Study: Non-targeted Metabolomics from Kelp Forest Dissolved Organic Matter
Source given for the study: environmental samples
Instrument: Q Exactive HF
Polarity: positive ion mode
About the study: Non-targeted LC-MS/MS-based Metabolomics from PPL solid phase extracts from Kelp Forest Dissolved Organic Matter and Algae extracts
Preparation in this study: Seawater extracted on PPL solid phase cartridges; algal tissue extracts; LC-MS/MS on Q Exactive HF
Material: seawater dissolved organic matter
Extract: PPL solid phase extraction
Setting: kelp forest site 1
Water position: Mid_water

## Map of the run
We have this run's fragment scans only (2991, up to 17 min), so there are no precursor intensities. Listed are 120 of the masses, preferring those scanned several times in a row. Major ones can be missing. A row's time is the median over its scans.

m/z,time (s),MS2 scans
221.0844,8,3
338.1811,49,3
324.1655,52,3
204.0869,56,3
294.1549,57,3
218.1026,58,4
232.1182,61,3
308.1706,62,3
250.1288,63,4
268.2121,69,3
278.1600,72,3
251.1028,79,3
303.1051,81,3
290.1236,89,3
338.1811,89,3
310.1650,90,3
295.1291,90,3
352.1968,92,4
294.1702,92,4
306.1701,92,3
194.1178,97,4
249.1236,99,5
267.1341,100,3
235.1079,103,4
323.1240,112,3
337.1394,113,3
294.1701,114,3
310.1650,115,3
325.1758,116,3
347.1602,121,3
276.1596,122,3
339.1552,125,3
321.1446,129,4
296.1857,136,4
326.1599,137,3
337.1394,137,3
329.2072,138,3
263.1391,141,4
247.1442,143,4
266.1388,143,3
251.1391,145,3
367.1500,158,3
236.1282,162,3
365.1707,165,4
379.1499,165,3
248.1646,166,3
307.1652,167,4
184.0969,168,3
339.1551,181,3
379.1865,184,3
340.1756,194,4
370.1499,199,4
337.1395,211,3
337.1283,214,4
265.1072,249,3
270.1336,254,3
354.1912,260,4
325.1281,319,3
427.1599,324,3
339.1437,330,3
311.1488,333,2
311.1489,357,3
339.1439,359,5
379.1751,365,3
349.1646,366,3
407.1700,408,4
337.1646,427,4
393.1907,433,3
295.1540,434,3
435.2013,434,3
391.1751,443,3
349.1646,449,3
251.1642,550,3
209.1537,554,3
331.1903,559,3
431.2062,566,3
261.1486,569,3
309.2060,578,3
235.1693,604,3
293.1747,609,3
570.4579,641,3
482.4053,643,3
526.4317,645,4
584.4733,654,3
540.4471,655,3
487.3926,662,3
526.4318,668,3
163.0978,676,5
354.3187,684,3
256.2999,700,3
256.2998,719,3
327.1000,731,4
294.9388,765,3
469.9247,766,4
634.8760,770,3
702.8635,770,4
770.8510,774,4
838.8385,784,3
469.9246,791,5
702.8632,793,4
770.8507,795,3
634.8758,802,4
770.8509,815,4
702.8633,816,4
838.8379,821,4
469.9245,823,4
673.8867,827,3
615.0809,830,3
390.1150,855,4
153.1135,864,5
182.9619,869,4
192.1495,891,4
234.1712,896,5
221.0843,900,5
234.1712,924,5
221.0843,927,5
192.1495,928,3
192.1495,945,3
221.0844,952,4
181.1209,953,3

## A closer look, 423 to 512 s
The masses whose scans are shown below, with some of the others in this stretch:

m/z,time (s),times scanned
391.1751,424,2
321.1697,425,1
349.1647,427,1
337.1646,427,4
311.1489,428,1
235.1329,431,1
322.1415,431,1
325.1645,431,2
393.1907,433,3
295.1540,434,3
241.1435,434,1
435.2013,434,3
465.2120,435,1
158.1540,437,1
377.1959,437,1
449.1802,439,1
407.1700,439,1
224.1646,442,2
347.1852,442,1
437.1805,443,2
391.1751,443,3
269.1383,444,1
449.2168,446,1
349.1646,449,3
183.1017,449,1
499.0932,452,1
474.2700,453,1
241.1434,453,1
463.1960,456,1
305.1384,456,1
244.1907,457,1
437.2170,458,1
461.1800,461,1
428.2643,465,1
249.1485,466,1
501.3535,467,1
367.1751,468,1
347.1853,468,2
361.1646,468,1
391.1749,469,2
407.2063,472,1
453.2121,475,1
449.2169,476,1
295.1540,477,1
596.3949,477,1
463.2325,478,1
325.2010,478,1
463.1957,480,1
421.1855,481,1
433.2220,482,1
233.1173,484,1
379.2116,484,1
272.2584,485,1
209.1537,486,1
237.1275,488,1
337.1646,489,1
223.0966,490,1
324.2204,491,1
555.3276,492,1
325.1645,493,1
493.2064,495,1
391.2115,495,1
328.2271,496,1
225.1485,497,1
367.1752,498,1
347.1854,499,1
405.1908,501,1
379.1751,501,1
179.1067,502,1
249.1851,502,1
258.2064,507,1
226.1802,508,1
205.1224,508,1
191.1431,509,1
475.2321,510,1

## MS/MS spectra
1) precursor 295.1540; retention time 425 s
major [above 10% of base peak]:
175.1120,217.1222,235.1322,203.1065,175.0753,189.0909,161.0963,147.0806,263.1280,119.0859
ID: Ion C16H23O5+, likely [M+H]+ of C16H22O5; structure open. Estimated probability 0.84.
Peak assignments: m/z 119.0859 C9H11+; m/z 147.0806 C10H11O+; m/z 161.0963 C11H13O+; m/z 175.0753 C11H11O2+; m/z 175.1120 C12H15O+; m/z 189.0909 C12H13O2+; m/z 203.1065 C13H15O2+ (loss of C3H8O3); m/z 217.1222 C14H17O2+ (loss of C2H6O3); m/z 263.1280 C15H19O4+ (loss of CH4O)

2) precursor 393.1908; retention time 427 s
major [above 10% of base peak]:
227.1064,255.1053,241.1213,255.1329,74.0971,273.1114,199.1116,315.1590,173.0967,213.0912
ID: Ion C21H29O7+, likely [M+H]+ of C21H28O7; structure open. Estimated probability 0.75.
Peak assignments: m/z 173.0967 C12H13O+; m/z 199.1116 C14H15O+; m/z 213.0912 C14H13O2+; m/z 227.1064 C15H15O2+; m/z 315.1590 C19H23O4+ (loss of C2H6O3)

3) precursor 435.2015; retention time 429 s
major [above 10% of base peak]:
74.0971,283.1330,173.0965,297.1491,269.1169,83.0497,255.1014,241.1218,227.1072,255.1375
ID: Tentative composition C23H31O8+. Estimated probability 0.74.
Peak assignments: m/z 83.0497 C5H7O+; m/z 173.0965 C12H13O+; m/z 227.1072 C15H15O2+; m/z 255.1014 C16H15O3+; m/z 283.1330 C18H19O3+; m/z 297.1491 C19H21O3+

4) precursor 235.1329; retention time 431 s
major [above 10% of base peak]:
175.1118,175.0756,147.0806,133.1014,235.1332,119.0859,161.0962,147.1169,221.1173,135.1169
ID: The ion is C14H19O3+. Estimated probability 1.00.
Peak assignments: m/z 119.0859 C9H11+; m/z 133.1014 C10H13+; m/z 135.1169 C10H15+; m/z 147.0806 C10H11O+ (loss of C4H8O2); m/z 147.1169 C11H15+ (loss of C3H4O3); m/z 161.0962 C11H13O+ (loss of C3H6O2); m/z 175.0756 C11H11O2+ (loss of C3H8O); m/z 175.1118 C12H15O+ (loss of C2H4O2); m/z 221.1173 C13H17O3+ (loss of CH2); m/z 235.1332 C14H19O3+ (precursor)

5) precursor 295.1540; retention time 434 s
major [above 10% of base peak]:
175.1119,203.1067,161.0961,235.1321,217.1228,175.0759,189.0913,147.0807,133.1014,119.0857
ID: The ion is C16H23O5+. Estimated probability 1.00.
Peak assignments: m/z 119.0857 C9H11+; m/z 133.1014 C10H13+; m/z 147.0807 C10H11O+; m/z 161.0961 C11H13O+; m/z 175.0759 C11H11O2+; m/z 175.1119 C12H15O+; m/z 189.0913 C12H13O2+; m/z 203.1067 C13H15O2+ (loss of C3H8O3); m/z 217.1228 C14H17O2+ (loss of C2H6O3)

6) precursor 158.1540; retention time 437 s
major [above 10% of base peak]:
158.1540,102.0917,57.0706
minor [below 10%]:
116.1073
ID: Ion C9H20NO+, likely [M+H]+ of C9H19NO; structure open. Estimated probability 0.98.
Peak assignments: m/z 57.0706 C4H9+; m/z 102.0917 C5H12NO+ (loss of C4H8); m/z 158.1540 C9H20NO+ (precursor)

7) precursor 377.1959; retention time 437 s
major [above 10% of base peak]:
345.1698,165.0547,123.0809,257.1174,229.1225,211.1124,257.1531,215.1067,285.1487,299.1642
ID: Ion C21H29O6+, likely [M+H]+ of C21H28O6; structure open. Estimated probability 0.90.
Peak assignments: m/z 123.0809 C8H11O+; m/z 165.0547 C9H9O3+; m/z 211.1124 C15H15O+; m/z 215.1067 C14H15O2+; m/z 229.1225 C15H17O2+; m/z 257.1174 C16H17O3+; m/z 285.1487 C18H21O3+ (loss of C3H8O3); m/z 299.1642 C19H23O3+ (loss of C2H6O3); m/z 345.1698 C20H25O5+ (loss of CH4O)

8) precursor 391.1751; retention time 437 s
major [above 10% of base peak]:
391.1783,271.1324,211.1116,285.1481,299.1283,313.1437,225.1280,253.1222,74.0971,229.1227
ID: Ion C21H27O7+, likely [M+H]+ of C21H26O7; structure open. Estimated probability 0.83.
Peak assignments: m/z 211.1116 C15H15O+; m/z 225.1280 C16H17O+; m/z 229.1227 C15H17O2+; m/z 253.1222 C17H17O2+; m/z 299.1283 C18H19O4+ (loss of C3H8O3); m/z 313.1437 C19H21O4+ (loss of C2H6O3); m/z 391.1783 C21H27O7+ (precursor)

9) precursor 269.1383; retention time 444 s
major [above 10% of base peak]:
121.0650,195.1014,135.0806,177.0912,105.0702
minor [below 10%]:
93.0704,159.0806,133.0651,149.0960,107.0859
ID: Ion C14H21O5+, likely [M+H]+ of C14H20O5; structure open. Estimated probability 0.91.
Peak assignments: m/z 93.0704 C7H9+; m/z 105.0702 C8H9+; m/z 107.0859 C8H11+; m/z 121.0650 C8H9O+; m/z 133.0651 C9H9O+; m/z 135.0806 C9H11O+; m/z 149.0960 C10H13O+; m/z 159.0806 C11H11O+; m/z 177.0912 C11H13O2+ (loss of C3H8O3); m/z 195.1014 C11H15O3+ (loss of C3H6O2)

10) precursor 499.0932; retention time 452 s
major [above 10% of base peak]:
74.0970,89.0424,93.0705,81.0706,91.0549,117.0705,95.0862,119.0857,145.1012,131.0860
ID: Low-mass fragments fit 145.1012 C11H13+, 131.0860 C10H11+, 119.0857 C9H11+, 117.0705 C9H9+, 95.0862 C7H11+, 93.0705 C7H9+, 91.0549 C7H7+, 81.0706 C6H9+, 74.0970 C4H12N+. Commonly read as 91.0549 (benzyl or tropylium), though other structures fit. No confident formula. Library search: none.

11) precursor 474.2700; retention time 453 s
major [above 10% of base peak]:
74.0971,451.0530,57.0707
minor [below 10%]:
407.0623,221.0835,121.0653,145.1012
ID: Low-mass fragments fit 74.0971 C4H12N+. Candidate ion formulas, none certain: C23H40NO9+, score 0.49. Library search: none.

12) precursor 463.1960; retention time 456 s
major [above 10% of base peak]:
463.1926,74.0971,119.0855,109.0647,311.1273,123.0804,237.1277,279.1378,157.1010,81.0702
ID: Low-mass fragments fit 123.0804 C8H11O+, 119.0855 C9H11+, 109.0647 C7H9O+, 81.0702 C6H9+, 74.0971 C4H12N+. No confident formula. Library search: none.

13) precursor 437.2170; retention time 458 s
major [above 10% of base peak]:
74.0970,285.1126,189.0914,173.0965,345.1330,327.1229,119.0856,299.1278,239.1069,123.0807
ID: Tentative composition C23H33O8+. Estimated probability 0.68.
Peak assignments: m/z 119.0856 C9H11+; m/z 123.0807 C8H11O+; m/z 173.0965 C12H13O+; m/z 189.0914 C12H13O2+; m/z 239.1069 C16H15O2+

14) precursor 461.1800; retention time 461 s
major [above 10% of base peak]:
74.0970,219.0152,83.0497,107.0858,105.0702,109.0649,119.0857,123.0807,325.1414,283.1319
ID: Low-mass fragments fit 123.0807 C8H11O+, 119.0857 C9H11+, 109.0649 C7H9O+, 107.0858 C8H11+, 105.0702 C8H9+, 83.0497 C5H7O+, 74.0970 C4H12N+. No confident formula. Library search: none.

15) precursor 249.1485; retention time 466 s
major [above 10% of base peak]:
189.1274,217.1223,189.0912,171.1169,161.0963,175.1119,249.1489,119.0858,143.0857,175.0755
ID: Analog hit: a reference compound | CC1C(=O)OC2C1CCC1(C)C(=O)C(=O)C(O)C(C)C21 | [M+H]+ | delta -31.9898 | -O2. Likely C15H20O3, observed as [M+H]+. The formula is firmer than the structure.
Peak assignments: m/z 119.0858 C9H11+; m/z 143.0857 C11H11+; m/z 161.0963 C11H13O+ (loss of C4H8O2); m/z 171.1169 C13H15+ (loss of C2H6O3); m/z 175.0755 C11H11O2+ (loss of C4H10O); m/z 175.1119 C12H15O+ (loss of C3H6O2); m/z 189.0912 C12H13O2+ (loss of C3H8O); m/z 189.1274 C13H17O+ (loss of C2H4O2); m/z 217.1223 C14H17O2+ (loss of CH4O); m/z 249.1489 C15H21O3+ (precursor)

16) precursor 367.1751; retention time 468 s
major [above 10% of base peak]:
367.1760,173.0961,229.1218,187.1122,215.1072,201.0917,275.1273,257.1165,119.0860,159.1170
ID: Ion C19H27O7+, likely [M+H]+ of C19H26O7; structure open. Estimated probability 0.84.
Peak assignments: m/z 119.0860 C9H11+; m/z 159.1170 C12H15+; m/z 173.0961 C12H13O+; m/z 187.1122 C13H15O+; m/z 201.0917 C13H13O2+; m/z 215.1072 C14H15O2+; m/z 367.1760 C19H27O7+ (precursor)

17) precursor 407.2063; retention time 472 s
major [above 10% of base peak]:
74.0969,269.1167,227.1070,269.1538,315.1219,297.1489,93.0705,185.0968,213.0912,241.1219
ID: Tentative composition C22H31O7+. Estimated probability 0.59.
Peak assignments: m/z 93.0705 C7H9+; m/z 185.0968 C13H13O+; m/z 213.0912 C14H13O2+; m/z 227.1070 C15H15O2+; m/z 269.1538 C18H21O2+; m/z 297.1489 C19H21O3+

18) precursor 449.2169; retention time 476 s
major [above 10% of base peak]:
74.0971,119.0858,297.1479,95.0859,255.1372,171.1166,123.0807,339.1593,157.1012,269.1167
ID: Tentative composition C24H33O8+. Estimated probability 0.81.
Peak assignments: m/z 95.0859 C7H11+; m/z 119.0858 C9H11+; m/z 123.0807 C8H11O+; m/z 157.1012 C12H13+; m/z 171.1166 C13H15+; m/z 339.1593 C21H23O4+

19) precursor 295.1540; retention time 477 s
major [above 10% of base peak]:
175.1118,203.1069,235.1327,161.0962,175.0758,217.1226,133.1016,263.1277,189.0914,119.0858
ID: The ion is C16H23O5+. Estimated probability 1.00.
Peak assignments: m/z 119.0858 C9H11+; m/z 133.1016 C10H13+; m/z 161.0962 C11H13O+; m/z 175.0758 C11H11O2+; m/z 175.1118 C12H15O+; m/z 189.0914 C12H13O2+; m/z 203.1069 C13H15O2+ (loss of C3H8O3); m/z 217.1226 C14H17O2+ (loss of C2H6O3); m/z 235.1327 C14H19O3+ (loss of C2H4O2); m/z 263.1277 C15H19O4+ (loss of CH4O)

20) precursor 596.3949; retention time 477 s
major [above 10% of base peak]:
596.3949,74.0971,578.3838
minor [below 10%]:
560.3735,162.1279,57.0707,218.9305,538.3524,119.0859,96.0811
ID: The ion is C36H54NO6+. Estimated probability 0.96.
Peak assignments: m/z 57.0707 C4H9+; m/z 74.0971 C4H12N+; m/z 96.0811 C6H10N+; m/z 119.0859 C9H11+; m/z 162.1279 C11H16N+; m/z 560.3735 C36H50NO4+ (loss of 2 H2O); m/z 578.3838 C36H52NO5+ (loss of H2O); m/z 596.3949 C36H54NO6+ (precursor)

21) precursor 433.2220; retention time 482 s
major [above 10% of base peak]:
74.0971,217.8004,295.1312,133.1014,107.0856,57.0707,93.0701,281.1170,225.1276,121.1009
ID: Tentative composition C24H33O7+. Estimated probability 0.80.
Peak assignments: m/z 57.0707 C4H9+; m/z 93.0701 C7H9+; m/z 107.0856 C8H11+; m/z 121.1009 C9H13+; m/z 133.1014 C10H13+; m/z 225.1276 C16H17O+

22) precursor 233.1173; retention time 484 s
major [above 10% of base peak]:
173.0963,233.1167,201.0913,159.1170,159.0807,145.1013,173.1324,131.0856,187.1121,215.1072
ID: The ion is C14H17O3+. Estimated probability 1.00.
Peak assignments: m/z 131.0856 C10H11+; m/z 145.1013 C11H13+ (loss of C3H4O3); m/z 159.0807 C11H11O+ (loss of C3H6O2); m/z 159.1170 C12H15+ (loss of C2H2O3); m/z 173.0963 C12H13O+ (loss of C2H4O2); m/z 187.1121 C13H15O+ (loss of CH2O2); m/z 201.0913 C13H13O2+ (loss of CH4O); m/z 215.1072 C14H15O2+ (loss of H2O); m/z 233.1167 C14H17O3+ (precursor)

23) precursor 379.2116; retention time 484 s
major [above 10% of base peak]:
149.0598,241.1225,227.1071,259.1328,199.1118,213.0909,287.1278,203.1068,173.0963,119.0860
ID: The ion is C21H31O6+. Estimated probability 0.93.
Peak assignments: m/z 119.0860 C9H11+; m/z 149.0598 C9H9O2+; m/z 173.0963 C12H13O+; m/z 199.1118 C14H15O+; m/z 203.1068 C13H15O2+; m/z 259.1328 C16H19O3+

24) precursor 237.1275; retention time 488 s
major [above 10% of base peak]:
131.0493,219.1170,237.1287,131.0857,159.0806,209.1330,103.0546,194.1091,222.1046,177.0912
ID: The ion is C17H17O+. Estimated probability 1.00.
Peak assignments: m/z 103.0546 C8H7+; m/z 131.0493 C9H7O+; m/z 131.0857 C10H11+; m/z 159.0806 C11H11O+ (loss of C6H6); m/z 194.1091 C15H14+•; m/z 209.1330 C16H17+ (loss of CO); m/z 219.1170 C17H15+ (loss of H2O); m/z 222.1046 C16H14O+•; m/z 237.1287 C17H17O+ (precursor)

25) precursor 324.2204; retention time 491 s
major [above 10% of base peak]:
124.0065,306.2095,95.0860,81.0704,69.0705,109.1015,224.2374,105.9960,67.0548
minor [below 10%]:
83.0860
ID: Ion C15H34NO4S+, likely [M+H]+ of C15H33NO4S; structure open. Estimated probability 0.98.
Peak assignments: m/z 67.0548 C5H7+; m/z 69.0705 C5H9+; m/z 81.0704 C6H9+; m/z 83.0860 C6H11+; m/z 95.0860 C7H11+; m/z 105.9960 C2H4NO2S+; m/z 109.1015 C8H13+; m/z 124.0065 C2H6NO3S+; m/z 224.2374 C15H30N+
Ranked candidates for C15H33NO4S [M+H]+: CCCCCCCCCCCCC(O)C(N)CS(=O)(=O)O (in silico): 0.16; not listed: 0.84

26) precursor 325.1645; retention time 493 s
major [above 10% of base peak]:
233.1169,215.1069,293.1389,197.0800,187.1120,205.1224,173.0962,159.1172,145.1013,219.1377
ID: Ion C17H25O6+, likely [M+H]+ of C17H24O6; structure open. Estimated probability 0.88.
Peak assignments: m/z 145.1013 C11H13+; m/z 159.1172 C12H15+; m/z 173.0962 C12H13O+; m/z 187.1120 C13H15O+; m/z 205.1224 C13H17O2+; m/z 215.1069 C14H15O2+; m/z 219.1377 C14H19O2+; m/z 233.1169 C14H17O3+ (loss of C3H8O3); m/z 293.1389 C16H21O5+ (loss of CH4O)

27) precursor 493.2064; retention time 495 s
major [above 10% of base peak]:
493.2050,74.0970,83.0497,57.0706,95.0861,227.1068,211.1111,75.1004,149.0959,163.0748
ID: Low-mass fragments fit 95.0861 C7H11+, 83.0497 C5H7O+, 74.0970 C4H12N+. No confident formula. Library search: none.

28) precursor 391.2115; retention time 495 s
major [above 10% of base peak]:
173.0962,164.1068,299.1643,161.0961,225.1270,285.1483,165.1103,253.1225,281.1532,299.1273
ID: The ion is C22H31O6+. Estimated probability 0.95.
Peak assignments: m/z 161.0961 C11H13O+; m/z 173.0962 C12H13O+; m/z 299.1643 C19H23O3+ (loss of C3H8O3)

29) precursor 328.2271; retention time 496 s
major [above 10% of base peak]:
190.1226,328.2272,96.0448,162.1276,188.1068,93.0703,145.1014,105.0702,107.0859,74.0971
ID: The ion is C21H30NO2+. Estimated probability 0.99.
Peak assignments: m/z 74.0971 C4H12N+; m/z 93.0703 C7H9+; m/z 96.0448 C5H6NO+; m/z 105.0702 C8H9+; m/z 107.0859 C8H11+; m/z 145.1014 C11H13+; m/z 162.1276 C11H16N+; m/z 188.1068 C12H14NO+; m/z 190.1226 C12H16NO+; m/z 328.2272 C21H30NO2+ (precursor)

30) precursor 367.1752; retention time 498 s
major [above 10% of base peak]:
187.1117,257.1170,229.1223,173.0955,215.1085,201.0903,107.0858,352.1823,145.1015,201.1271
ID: Ion C19H27O7+, likely [M+H]+ of C19H26O7; structure open. Estimated probability 0.83.
Peak assignments: m/z 107.0858 C8H11+; m/z 145.1015 C11H13+; m/z 187.1117 C13H15O+; m/z 201.1271 C14H17O+; m/z 229.1223 C15H17O2+; m/z 257.1170 C16H17O3+

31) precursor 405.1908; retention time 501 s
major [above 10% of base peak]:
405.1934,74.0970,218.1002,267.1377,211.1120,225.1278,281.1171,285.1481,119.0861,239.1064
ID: Tentative composition C22H29O7+. Estimated probability 0.81.
Peak assignments: m/z 119.0861 C9H11+; m/z 211.1120 C15H15O+; m/z 225.1278 C16H17O+; m/z 239.1064 C16H15O2+; m/z 267.1377 C18H19O2+; m/z 405.1934 C22H29O7+ (precursor)

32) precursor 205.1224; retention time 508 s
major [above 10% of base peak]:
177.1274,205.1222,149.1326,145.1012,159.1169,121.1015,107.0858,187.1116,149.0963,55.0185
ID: The ion is C13H17O2+. Estimated probability 1.00.
Peak assignments: m/z 55.0185 C3H3O+; m/z 107.0858 C8H11+ (loss of C5H6O2); m/z 121.1015 C9H13+ (loss of C4H4O2); m/z 145.1012 C11H13+ (loss of C2H4O2); m/z 149.0963 C10H13O+ (loss of C3H4O); m/z 149.1326 C11H17+ (loss of C2O2); m/z 159.1169 C12H15+ (loss of CH2O2); m/z 177.1274 C12H17O+ (loss of CO); m/z 187.1116 C13H15O+ (loss of H2O); m/z 205.1222 C13H17O2+ (precursor)

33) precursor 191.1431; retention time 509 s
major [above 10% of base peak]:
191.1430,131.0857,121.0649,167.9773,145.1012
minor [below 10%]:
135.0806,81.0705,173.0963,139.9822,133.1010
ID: The ion is C13H19O+. Estimated probability 0.99.
Peak assignments: m/z 81.0705 C6H9+; m/z 121.0649 C8H9O+ (loss of C5H10); m/z 131.0857 C10H11+ (loss of C3H8O); m/z 133.1010 C10H13+ (loss of C3H6O); m/z 135.0806 C9H11O+ (loss of C4H8); m/z 145.1012 C11H13+ (loss of C2H6O); m/z 191.1430 C13H19O+ (precursor)

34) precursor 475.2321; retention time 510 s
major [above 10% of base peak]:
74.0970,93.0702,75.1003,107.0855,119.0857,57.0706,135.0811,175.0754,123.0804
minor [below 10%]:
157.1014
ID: Low-mass fragments fit 157.1014 C12H13+, 135.0811 C9H11O+, 123.0804 C8H11O+, 119.0857 C9H11+, 107.0855 C8H11+, 93.0702 C7H9+, 74.0970 C4H12N+. No confident formula. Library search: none.

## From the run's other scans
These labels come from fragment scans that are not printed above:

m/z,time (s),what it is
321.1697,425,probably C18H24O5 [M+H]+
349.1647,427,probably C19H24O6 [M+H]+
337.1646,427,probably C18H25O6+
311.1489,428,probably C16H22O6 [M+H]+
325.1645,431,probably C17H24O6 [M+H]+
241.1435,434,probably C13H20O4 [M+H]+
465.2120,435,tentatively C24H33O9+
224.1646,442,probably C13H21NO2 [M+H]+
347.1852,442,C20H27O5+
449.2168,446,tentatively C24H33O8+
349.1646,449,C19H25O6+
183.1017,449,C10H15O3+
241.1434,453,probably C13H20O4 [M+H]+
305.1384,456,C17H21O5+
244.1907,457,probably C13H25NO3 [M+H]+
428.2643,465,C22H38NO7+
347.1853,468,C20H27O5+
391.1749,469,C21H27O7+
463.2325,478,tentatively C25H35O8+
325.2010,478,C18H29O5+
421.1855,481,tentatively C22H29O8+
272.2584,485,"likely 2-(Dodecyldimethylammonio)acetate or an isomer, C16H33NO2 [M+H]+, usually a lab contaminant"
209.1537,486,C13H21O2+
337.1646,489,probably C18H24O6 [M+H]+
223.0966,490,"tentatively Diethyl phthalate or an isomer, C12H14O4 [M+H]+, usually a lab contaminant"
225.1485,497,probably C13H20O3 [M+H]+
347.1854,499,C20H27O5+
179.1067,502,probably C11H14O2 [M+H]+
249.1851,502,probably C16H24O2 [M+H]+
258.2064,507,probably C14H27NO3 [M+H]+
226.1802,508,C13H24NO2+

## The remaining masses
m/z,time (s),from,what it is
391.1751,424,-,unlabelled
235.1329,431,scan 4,C14H19O3+
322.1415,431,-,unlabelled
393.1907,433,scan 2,probably C21H28O7 [M+H]+
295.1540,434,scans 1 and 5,probably C16H22O5 [M+H]+
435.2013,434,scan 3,tentatively C23H31O8+
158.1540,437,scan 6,probably C9H19NO [M+H]+
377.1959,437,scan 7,probably C21H28O6 [M+H]+
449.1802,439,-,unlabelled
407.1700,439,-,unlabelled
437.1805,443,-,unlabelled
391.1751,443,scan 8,probably C21H26O7 [M+H]+
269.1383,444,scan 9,probably C14H20O5 [M+H]+
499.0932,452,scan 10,unlabelled
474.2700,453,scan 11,unlabelled
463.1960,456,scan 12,unlabelled
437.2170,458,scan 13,tentatively C23H33O8+
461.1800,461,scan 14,unlabelled
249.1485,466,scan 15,probably C15H20O3 [M+H]+
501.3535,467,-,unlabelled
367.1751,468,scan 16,probably C19H26O7 [M+H]+
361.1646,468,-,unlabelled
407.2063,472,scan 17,tentatively C22H31O7+
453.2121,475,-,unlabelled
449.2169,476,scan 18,tentatively C24H33O8+
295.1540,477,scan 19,C16H23O5+
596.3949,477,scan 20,C36H54NO6+
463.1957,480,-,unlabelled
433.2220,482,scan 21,tentatively C24H33O7+
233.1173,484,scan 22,C14H17O3+
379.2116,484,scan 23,C21H31O6+
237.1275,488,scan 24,C17H17O+
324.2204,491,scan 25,probably C15H33NO4S [M+H]+
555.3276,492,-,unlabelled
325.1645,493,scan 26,probably C17H24O6 [M+H]+
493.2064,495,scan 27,unlabelled
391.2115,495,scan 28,C22H31O6+
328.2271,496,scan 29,C21H30NO2+
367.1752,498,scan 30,probably C19H26O7 [M+H]+
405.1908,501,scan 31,tentatively C22H29O7+
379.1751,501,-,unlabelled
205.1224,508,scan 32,C13H17O2+
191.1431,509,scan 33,C13H19O+
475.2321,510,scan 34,unlabelled